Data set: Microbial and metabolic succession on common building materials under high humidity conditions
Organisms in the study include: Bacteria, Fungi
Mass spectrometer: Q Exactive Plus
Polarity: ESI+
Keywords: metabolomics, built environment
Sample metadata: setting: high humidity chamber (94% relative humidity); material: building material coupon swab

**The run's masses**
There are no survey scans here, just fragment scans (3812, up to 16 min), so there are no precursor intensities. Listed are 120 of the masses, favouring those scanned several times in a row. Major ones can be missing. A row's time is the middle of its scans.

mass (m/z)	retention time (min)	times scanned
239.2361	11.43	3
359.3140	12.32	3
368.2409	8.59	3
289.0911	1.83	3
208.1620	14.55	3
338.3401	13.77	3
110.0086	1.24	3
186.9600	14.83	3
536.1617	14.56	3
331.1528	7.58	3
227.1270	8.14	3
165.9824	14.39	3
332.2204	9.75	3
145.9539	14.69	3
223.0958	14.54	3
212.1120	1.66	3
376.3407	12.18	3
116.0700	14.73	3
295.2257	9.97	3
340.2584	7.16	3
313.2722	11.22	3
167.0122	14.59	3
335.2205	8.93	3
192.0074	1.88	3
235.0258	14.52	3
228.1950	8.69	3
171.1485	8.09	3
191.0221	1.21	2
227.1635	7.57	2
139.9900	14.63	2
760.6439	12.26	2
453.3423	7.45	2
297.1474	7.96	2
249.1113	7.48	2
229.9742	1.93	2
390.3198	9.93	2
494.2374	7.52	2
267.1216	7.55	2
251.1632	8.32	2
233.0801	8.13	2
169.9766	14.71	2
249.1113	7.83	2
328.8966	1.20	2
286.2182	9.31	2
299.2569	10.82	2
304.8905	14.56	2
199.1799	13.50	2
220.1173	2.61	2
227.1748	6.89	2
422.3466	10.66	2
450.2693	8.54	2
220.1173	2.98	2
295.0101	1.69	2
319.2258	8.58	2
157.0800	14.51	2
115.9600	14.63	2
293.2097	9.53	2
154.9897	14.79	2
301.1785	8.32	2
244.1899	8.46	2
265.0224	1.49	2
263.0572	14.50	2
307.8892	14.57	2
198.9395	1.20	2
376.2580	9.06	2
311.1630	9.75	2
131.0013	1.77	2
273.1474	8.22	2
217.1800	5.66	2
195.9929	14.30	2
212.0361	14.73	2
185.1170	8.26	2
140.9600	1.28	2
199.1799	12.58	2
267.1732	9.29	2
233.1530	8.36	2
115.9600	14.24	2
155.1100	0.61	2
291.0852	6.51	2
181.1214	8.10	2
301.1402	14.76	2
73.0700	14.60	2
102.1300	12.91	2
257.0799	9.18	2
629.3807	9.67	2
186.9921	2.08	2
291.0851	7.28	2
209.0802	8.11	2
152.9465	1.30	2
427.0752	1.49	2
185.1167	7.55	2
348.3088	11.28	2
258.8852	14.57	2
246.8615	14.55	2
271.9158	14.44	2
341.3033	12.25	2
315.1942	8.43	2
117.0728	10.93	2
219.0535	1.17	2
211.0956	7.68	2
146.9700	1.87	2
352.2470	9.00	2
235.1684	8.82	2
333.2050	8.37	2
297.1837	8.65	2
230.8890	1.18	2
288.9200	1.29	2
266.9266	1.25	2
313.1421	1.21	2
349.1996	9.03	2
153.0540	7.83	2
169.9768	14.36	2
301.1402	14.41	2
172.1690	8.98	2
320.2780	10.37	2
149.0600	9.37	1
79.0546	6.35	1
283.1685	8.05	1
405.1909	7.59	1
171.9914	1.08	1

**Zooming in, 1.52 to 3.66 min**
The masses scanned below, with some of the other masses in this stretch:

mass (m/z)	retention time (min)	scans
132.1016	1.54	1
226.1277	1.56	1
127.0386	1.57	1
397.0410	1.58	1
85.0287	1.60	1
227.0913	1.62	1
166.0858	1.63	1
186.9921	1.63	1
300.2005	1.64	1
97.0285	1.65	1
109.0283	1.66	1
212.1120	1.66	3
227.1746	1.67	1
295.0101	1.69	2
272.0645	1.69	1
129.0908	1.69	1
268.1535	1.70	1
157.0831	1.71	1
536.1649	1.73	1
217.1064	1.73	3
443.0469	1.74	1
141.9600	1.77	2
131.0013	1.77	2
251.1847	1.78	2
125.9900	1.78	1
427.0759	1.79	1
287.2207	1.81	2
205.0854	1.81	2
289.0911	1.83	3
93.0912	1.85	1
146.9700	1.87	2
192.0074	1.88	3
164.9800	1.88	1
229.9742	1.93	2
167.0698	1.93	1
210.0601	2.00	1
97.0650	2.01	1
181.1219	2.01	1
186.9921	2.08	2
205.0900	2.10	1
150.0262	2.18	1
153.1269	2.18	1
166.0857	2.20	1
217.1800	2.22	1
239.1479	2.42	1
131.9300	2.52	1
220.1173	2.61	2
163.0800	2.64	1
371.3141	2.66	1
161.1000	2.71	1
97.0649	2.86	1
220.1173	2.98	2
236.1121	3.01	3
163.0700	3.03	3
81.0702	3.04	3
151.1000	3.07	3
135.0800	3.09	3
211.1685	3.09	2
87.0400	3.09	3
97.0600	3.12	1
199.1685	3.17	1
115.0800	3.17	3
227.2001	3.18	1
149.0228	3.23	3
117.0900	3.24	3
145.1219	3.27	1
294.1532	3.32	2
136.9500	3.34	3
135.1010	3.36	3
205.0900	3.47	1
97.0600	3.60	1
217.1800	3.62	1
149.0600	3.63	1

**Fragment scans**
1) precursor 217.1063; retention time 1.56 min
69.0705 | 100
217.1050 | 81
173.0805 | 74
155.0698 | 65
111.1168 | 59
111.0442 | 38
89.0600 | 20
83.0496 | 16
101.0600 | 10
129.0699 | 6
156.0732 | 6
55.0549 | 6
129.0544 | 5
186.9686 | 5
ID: Ion C10H17O5+, likely [M+H]+ of C10H16O5; structure open. Estimated probability 0.87.
Peak assignments: 55.0549 = C4H7+; 69.0705 = C5H9+; 83.0496 = C5H7O+; 89.0600 = C4H9O2+; 101.0600 = C5H9O2+; 111.0442 = C6H7O2+; 111.1168 = C8H15+; 129.0544 = C6H9O3+; 155.0698 = C8H11O3+; 173.0805 = C8H13O4+; 217.1050 = C10H17O5+ precursor

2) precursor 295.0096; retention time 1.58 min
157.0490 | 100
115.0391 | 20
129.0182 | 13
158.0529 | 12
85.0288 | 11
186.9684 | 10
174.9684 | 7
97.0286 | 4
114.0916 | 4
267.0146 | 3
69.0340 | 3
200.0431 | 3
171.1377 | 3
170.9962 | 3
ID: Ranked ion formulas (unconfirmed): C9H11O9S+ 0.19. Low-mass fragments fit 85.0288 C4H5O2+.

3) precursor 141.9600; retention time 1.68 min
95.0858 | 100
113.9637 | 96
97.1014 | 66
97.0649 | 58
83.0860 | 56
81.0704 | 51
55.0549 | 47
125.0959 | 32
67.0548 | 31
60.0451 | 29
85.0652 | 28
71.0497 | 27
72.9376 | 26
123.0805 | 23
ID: Unassigned.

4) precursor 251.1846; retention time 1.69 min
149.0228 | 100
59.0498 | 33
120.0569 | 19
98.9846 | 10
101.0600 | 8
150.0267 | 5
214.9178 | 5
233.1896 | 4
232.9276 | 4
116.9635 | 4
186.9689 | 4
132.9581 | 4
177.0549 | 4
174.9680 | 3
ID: Ion formula probably C12H27O5+. The call may need more than this one scan. Much of the strong signal is not assigned to this ion.

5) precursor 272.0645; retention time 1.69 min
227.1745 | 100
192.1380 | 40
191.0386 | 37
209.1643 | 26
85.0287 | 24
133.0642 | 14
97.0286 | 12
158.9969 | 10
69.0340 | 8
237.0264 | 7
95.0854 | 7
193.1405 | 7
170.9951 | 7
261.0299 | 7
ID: Low-mass fragments fit 85.0287 C4H5O2+, 69.0340 C4H5O+.

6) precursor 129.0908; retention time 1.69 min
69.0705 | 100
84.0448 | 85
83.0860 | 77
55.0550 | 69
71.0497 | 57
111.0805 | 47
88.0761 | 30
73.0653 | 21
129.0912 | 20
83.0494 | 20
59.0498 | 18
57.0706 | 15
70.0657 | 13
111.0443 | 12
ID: Mass differences fit H2O to 111.0805, CH2O2 to 83.0860, C2H6O to 83.0494, C2H4O2 to 69.0705. Low-mass fragments fit 88.0761 C4H10NO+, 84.0448 C4H6NO+, 83.0860 C6H11+, 73.0653 C4H9O+, 71.0497 C4H7O+, 70.0657 C4H8N+, 69.0705 C5H9+, 59.0498 C3H7O+, 57.0706 C4H9+, 55.0550 C4H7+. Commonly read as 84.0448 (glutamate or glutamine fragment), though other structures fit.

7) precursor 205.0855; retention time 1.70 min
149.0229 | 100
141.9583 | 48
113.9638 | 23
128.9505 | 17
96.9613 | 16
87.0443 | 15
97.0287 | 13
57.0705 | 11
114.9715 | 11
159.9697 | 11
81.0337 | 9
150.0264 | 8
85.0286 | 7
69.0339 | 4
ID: [M+H-H2O]+ of C12H14O4, probably Monobutyl phthalate, CCCCOC(=O)c1ccccc1C(=O)O. Estimated probability 0.75. Class: Benzene and substituted derivatives.
Candidates for C12H14O4 [M+H-H2O]+, with the chance of each: Monobutyl phthalate, CCCCOC(=O)c1ccccc1C(=O)O 0.75; not listed 0.25
Peak assignments: 57.0705 = C4H9+; 81.0337 = C5H5O+; 85.0286 = C4H5O2+; 87.0443 = C4H7O2+; 97.0287 = C5H5O2+; 149.0229 = C8H5O3+

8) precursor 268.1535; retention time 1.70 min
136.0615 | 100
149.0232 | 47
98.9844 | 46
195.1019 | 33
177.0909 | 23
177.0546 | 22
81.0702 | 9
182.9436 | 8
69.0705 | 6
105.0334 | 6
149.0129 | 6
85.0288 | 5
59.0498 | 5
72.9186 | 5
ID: Ion formula probably C14H22NO4+. This scan alone may not settle the call.

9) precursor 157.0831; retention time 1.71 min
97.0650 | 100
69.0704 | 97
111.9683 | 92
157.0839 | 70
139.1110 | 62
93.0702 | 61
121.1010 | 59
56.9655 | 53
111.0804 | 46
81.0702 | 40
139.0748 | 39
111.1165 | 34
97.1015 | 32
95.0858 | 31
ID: Ion formula probably C6H14NaO3+. This scan alone may not settle the call. Much of the strong signal is not assigned to this ion.

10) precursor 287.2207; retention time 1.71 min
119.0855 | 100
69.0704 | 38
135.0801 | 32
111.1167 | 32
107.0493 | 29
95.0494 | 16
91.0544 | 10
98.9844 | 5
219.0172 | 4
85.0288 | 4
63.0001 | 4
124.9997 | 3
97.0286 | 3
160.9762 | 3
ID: [M+H]+ of C16H30O4, probably 2,2,4-Trimethyl-1,3-pentadienol diisobutyrate, CC(C)C(=O)OCC(C)(C)C(OC(=O)C(C)C)C(C)C. Estimated probability 0.81.
Candidates for C16H30O4 [M+H]+, with the chance of each: 2,2,4-Trimethyl-1,3-pentadienol diisobutyrate, CC(C)C(=O)OCC(C)(C)C(OC(=O)C(C)C)C(C)C 0.81; not listed 0.19
Peak assignments: 69.0704 = C5H9+; 91.0544 = C7H7+; 95.0494 = C6H7O+; 107.0493 = C7H7O+; 111.1167 = C8H15+; 119.0855 = C9H11+; 135.0801 = C9H11O+

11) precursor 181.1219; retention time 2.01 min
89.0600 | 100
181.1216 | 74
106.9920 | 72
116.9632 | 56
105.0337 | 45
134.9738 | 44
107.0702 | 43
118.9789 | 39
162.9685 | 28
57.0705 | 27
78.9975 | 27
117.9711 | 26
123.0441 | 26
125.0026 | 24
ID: Ion C11H17O2+, likely [M+H]+ of C11H16O2; structure open. Much of the strong signal is not assigned to this ion.

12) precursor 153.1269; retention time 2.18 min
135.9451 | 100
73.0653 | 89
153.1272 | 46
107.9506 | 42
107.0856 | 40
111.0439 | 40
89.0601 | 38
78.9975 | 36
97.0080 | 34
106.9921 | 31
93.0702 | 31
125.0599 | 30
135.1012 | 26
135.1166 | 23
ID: Ion C10H17O+, likely [M+H]+ of C10H16O; structure open. Much of the strong signal is not assigned to this ion.

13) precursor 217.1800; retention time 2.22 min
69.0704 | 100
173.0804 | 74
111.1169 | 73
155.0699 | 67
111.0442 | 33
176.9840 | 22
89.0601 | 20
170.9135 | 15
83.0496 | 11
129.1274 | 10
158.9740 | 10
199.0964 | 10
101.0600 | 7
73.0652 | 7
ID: Ion C12H25O3+, likely [M+H]+ of C12H24O3; structure open.

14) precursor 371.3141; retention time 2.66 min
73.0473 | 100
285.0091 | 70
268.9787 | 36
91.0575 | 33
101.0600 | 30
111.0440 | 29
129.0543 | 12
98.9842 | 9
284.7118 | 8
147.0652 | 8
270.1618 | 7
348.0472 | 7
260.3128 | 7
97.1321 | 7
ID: Likely siloxane background ion. Estimated probability 0.95.

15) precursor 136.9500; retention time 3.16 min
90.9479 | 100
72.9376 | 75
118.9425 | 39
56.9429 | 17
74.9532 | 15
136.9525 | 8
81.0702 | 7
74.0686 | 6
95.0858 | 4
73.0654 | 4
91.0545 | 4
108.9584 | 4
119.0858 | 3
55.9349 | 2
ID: Likely inorganic or metal-containing ion. Estimated probability 0.80.

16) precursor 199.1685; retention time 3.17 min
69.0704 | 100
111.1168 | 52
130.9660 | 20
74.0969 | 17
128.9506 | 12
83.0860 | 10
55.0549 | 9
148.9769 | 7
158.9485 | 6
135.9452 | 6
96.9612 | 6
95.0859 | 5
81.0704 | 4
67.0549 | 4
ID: Ion C12H23O2+, likely [M+H]+ of C12H22O2; structure open. Estimated probability 0.88.
Peak assignments: 55.0549 = C4H7+; 69.0704 = C5H9+; 83.0860 = C6H11+; 95.0859 = C7H11+; 111.1168 = C8H15+

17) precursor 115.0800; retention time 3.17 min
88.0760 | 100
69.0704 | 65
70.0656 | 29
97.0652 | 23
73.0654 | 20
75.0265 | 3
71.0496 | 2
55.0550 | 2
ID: Unknown.

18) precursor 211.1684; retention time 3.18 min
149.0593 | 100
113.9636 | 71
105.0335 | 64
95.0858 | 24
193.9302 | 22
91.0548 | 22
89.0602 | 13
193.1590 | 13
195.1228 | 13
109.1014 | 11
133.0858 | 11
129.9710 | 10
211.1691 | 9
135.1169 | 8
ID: Ion C13H23O2+, likely [M+H]+ of C13H22O2; structure open. Much of the strong signal is not assigned to this ion.

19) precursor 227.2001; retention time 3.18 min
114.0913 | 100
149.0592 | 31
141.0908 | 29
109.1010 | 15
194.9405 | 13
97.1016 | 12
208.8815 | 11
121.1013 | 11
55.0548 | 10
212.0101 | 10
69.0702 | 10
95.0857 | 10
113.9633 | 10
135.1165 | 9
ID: Ion C14H27O2+, likely [M+H]+ of C14H26O2; structure open. Much of the strong signal is not assigned to this ion.

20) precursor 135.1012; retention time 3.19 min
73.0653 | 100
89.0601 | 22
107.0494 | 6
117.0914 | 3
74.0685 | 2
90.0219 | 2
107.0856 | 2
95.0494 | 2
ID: [M+H]+ of C6H14O3, probably 2-(2-Ethoxyethoxy)ethanol, CCOCCOCCO. Estimated probability 0.80. Class: Organooxygen compounds.
Candidates for C6H14O3 [M+H]+, with the chance of each: 2-(2-Ethoxyethoxy)ethanol, CCOCCOCCO 0.80; not listed 0.20
Peak assignments: 73.0653 = C4H9O+; 89.0601 = C4H9O2+

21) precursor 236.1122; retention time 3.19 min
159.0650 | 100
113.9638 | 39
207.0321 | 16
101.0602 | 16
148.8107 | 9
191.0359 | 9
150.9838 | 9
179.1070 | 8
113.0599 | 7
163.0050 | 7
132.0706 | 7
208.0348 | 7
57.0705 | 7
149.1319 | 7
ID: Tentatively triacetin, CC(=O)OCC(COC(C)=O)OC(C)=O (C9H14O6, [M+NH4]+). Estimated probability 0.56.
Candidates for C9H14O6 [M+NH4]+, with the chance of each: triacetin, CC(=O)OCC(COC(C)=O)OC(C)=O 0.56; 1,1-diacetyloxypropan-2-yl acetate, CC(=O)OC(C)C(OC(C)=O)OC(C)=O 0.08; not listed 0.36
Peak assignments: 57.0705 = C4H9+; 101.0602 = C5H9O2+; 113.0599 = C6H9O2+; 159.0650 = C7H11O4+

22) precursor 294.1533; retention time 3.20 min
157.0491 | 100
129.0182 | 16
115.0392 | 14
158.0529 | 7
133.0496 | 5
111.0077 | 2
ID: [M+NH4]+ of C12H20O7, probably Triethyl citrate, CCOC(=O)CC(O)(CC(=O)OCC)C(=O)OCC. Estimated probability 0.88. Class: Carboxylic acids and derivatives.
Candidates for C12H20O7 [M+NH4]+, with the chance of each: Triethyl citrate, CCOC(=O)CC(O)(CC(=O)OCC)C(=O)OCC 0.88; not listed 0.12
Peak assignments: 115.0392 = C5H7O3+; 129.0182 = C5H5O4+; 133.0496 = C5H9O4+; 157.0491 = C7H9O4+

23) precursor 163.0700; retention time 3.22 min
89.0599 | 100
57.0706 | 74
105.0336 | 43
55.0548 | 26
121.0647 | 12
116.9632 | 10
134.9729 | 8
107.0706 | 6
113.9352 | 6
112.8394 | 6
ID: Low-mass fragments fit 107.0706 C4H11O3+, 89.0599 C4H9O2+. Commonly read as 89.0599 (polyethylene glycol unit), though other structures fit.

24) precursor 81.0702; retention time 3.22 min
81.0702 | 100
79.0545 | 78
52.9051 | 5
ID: Composition C6H9+; not identified further. This scan alone may not settle the call.

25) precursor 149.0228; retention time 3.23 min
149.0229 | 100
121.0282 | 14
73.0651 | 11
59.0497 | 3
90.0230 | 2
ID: Composition C8H5O3+; not identified further.

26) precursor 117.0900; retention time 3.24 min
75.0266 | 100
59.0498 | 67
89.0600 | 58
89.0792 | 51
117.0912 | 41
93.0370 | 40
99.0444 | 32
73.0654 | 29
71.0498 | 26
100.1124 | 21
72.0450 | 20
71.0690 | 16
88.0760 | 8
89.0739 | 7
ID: Composition C6H13O2+; not identified further. Much of the strong signal is not assigned to this ion.

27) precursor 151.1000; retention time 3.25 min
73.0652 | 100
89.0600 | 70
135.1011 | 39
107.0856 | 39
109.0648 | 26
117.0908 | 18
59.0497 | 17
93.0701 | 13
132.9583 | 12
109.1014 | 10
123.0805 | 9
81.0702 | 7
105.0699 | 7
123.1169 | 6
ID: Low-mass fragments fit 109.1014 C8H13+, 107.0856 C8H11+, 105.0699 C8H9+, 93.0701 C7H9+, 81.0702 C6H9+.

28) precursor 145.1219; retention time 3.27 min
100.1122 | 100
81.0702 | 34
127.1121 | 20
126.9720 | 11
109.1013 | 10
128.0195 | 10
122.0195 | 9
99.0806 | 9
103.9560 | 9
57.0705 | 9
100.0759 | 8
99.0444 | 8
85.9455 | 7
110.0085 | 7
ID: Ion C8H17O2+, likely [M+H]+ of C8H16O2; structure open. Much of the strong signal is not assigned to this ion.

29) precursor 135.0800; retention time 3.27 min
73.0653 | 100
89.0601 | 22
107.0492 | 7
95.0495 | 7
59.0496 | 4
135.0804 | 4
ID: Composition C9H11O+; not identified further.

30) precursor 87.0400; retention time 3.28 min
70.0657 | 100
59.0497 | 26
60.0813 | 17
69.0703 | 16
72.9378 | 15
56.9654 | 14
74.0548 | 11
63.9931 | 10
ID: No confident match or formula.

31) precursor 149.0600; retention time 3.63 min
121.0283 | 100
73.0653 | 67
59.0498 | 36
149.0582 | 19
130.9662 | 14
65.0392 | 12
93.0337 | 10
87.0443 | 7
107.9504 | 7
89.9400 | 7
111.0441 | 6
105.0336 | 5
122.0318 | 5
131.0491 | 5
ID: Composition C9H9O2+; not identified further.

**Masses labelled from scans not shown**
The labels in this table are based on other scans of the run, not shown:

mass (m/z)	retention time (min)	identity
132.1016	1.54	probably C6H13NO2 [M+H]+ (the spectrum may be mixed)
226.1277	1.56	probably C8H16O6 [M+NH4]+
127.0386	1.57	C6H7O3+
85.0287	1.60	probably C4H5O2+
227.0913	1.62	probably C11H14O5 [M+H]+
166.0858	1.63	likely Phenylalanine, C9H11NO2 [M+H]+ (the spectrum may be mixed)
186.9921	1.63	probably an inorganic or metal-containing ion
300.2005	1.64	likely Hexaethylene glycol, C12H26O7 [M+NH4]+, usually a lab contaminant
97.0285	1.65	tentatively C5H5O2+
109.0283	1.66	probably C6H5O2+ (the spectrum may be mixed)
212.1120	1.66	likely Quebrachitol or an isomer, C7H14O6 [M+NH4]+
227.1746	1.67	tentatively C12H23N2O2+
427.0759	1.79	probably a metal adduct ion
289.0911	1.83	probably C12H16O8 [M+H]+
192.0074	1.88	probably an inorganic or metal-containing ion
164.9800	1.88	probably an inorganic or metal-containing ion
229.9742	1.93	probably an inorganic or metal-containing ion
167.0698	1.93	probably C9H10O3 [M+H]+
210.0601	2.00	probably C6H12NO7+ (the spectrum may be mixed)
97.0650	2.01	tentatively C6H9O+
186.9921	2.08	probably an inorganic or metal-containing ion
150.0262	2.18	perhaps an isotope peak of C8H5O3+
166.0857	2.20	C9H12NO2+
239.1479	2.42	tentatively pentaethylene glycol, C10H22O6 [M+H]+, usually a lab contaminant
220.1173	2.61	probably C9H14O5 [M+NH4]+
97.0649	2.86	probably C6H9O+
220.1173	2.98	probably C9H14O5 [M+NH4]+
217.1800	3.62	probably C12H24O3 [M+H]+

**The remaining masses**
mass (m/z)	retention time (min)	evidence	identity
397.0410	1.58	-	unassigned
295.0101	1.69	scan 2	unassigned
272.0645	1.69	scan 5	unassigned
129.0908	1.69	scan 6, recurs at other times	unassigned (perhaps background, or a peak's tail)
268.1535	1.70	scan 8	tentatively C14H22NO4+
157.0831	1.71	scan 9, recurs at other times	tentatively C6H14NaO3+ (the spectrum may be mixed) (perhaps background, or a peak's tail)
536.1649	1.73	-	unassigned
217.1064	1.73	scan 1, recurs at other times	probably C10H16O5 [M+H]+ (perhaps background, or a peak's tail)
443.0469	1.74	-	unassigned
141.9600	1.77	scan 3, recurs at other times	unassigned (perhaps background, or a peak's tail)
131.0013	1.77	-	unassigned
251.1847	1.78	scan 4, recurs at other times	tentatively C12H27O5+ (the spectrum may be mixed) (perhaps background, or a peak's tail)
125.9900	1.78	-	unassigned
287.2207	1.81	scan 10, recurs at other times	likely 2,2,4-Trimethyl-1,3-pentadienol diisobutyrate, C16H30O4 [M+H]+, usually a lab contaminant (perhaps background, or a peak's tail)
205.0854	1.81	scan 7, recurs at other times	likely Monobutyl phthalate, C12H14O4 [M+H-H2O]+, usually a lab contaminant (perhaps background, or a peak's tail)
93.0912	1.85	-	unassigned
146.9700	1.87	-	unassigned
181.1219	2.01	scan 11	probably C11H16O2 [M+H]+ (the spectrum may be mixed)
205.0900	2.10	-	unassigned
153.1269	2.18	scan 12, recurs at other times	probably C10H16O [M+H]+ (the spectrum may be mixed) (perhaps background, or a peak's tail)
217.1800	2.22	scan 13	probably C12H24O3 [M+H]+
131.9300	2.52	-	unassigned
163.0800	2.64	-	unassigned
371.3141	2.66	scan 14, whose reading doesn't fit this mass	unassigned
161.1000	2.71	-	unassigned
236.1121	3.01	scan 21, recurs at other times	tentatively triacetin, C9H14O6 [M+NH4]+ (perhaps background, or a peak's tail)
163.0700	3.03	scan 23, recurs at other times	unassigned (perhaps background, or a peak's tail)
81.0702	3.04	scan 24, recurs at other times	probably C6H9+ (perhaps background, or a peak's tail)
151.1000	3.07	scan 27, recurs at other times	unassigned (perhaps background, or a peak's tail)
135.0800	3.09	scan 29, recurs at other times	probably C9H11O+ (perhaps background, or a peak's tail)
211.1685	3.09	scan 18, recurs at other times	probably C13H22O2 [M+H]+ (the spectrum may be mixed) (perhaps background, or a peak's tail)
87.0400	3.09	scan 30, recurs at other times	unassigned (perhaps background, or a peak's tail)
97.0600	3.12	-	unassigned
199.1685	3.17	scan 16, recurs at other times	probably C12H22O2 [M+H]+ (perhaps background, or a peak's tail)
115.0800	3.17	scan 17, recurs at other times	unassigned (perhaps background, or a peak's tail)
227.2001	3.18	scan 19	probably C14H26O2 [M+H]+ (the spectrum may be mixed)
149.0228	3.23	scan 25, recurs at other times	probably C8H5O3+ (perhaps background, or a peak's tail)
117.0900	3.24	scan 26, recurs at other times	probably C6H13O2+ (the spectrum may be mixed) (perhaps background, or a peak's tail)
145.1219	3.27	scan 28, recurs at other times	probably C8H16O2 [M+H]+ (the spectrum may be mixed) (perhaps background, or a peak's tail)
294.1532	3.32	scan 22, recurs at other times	likely Triethyl citrate, C12H20O7 [M+NH4]+, usually a lab contaminant (perhaps background, or a peak's tail)
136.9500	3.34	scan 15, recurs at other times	probably an inorganic or metal-containing ion (perhaps background, or a peak's tail)
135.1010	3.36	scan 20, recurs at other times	likely 2-(2-Ethoxyethoxy)ethanol, C6H14O3 [M+H]+, usually a lab contaminant (perhaps background, or a peak's tail)
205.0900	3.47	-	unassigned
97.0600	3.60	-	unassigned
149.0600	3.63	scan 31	probably C9H9O2+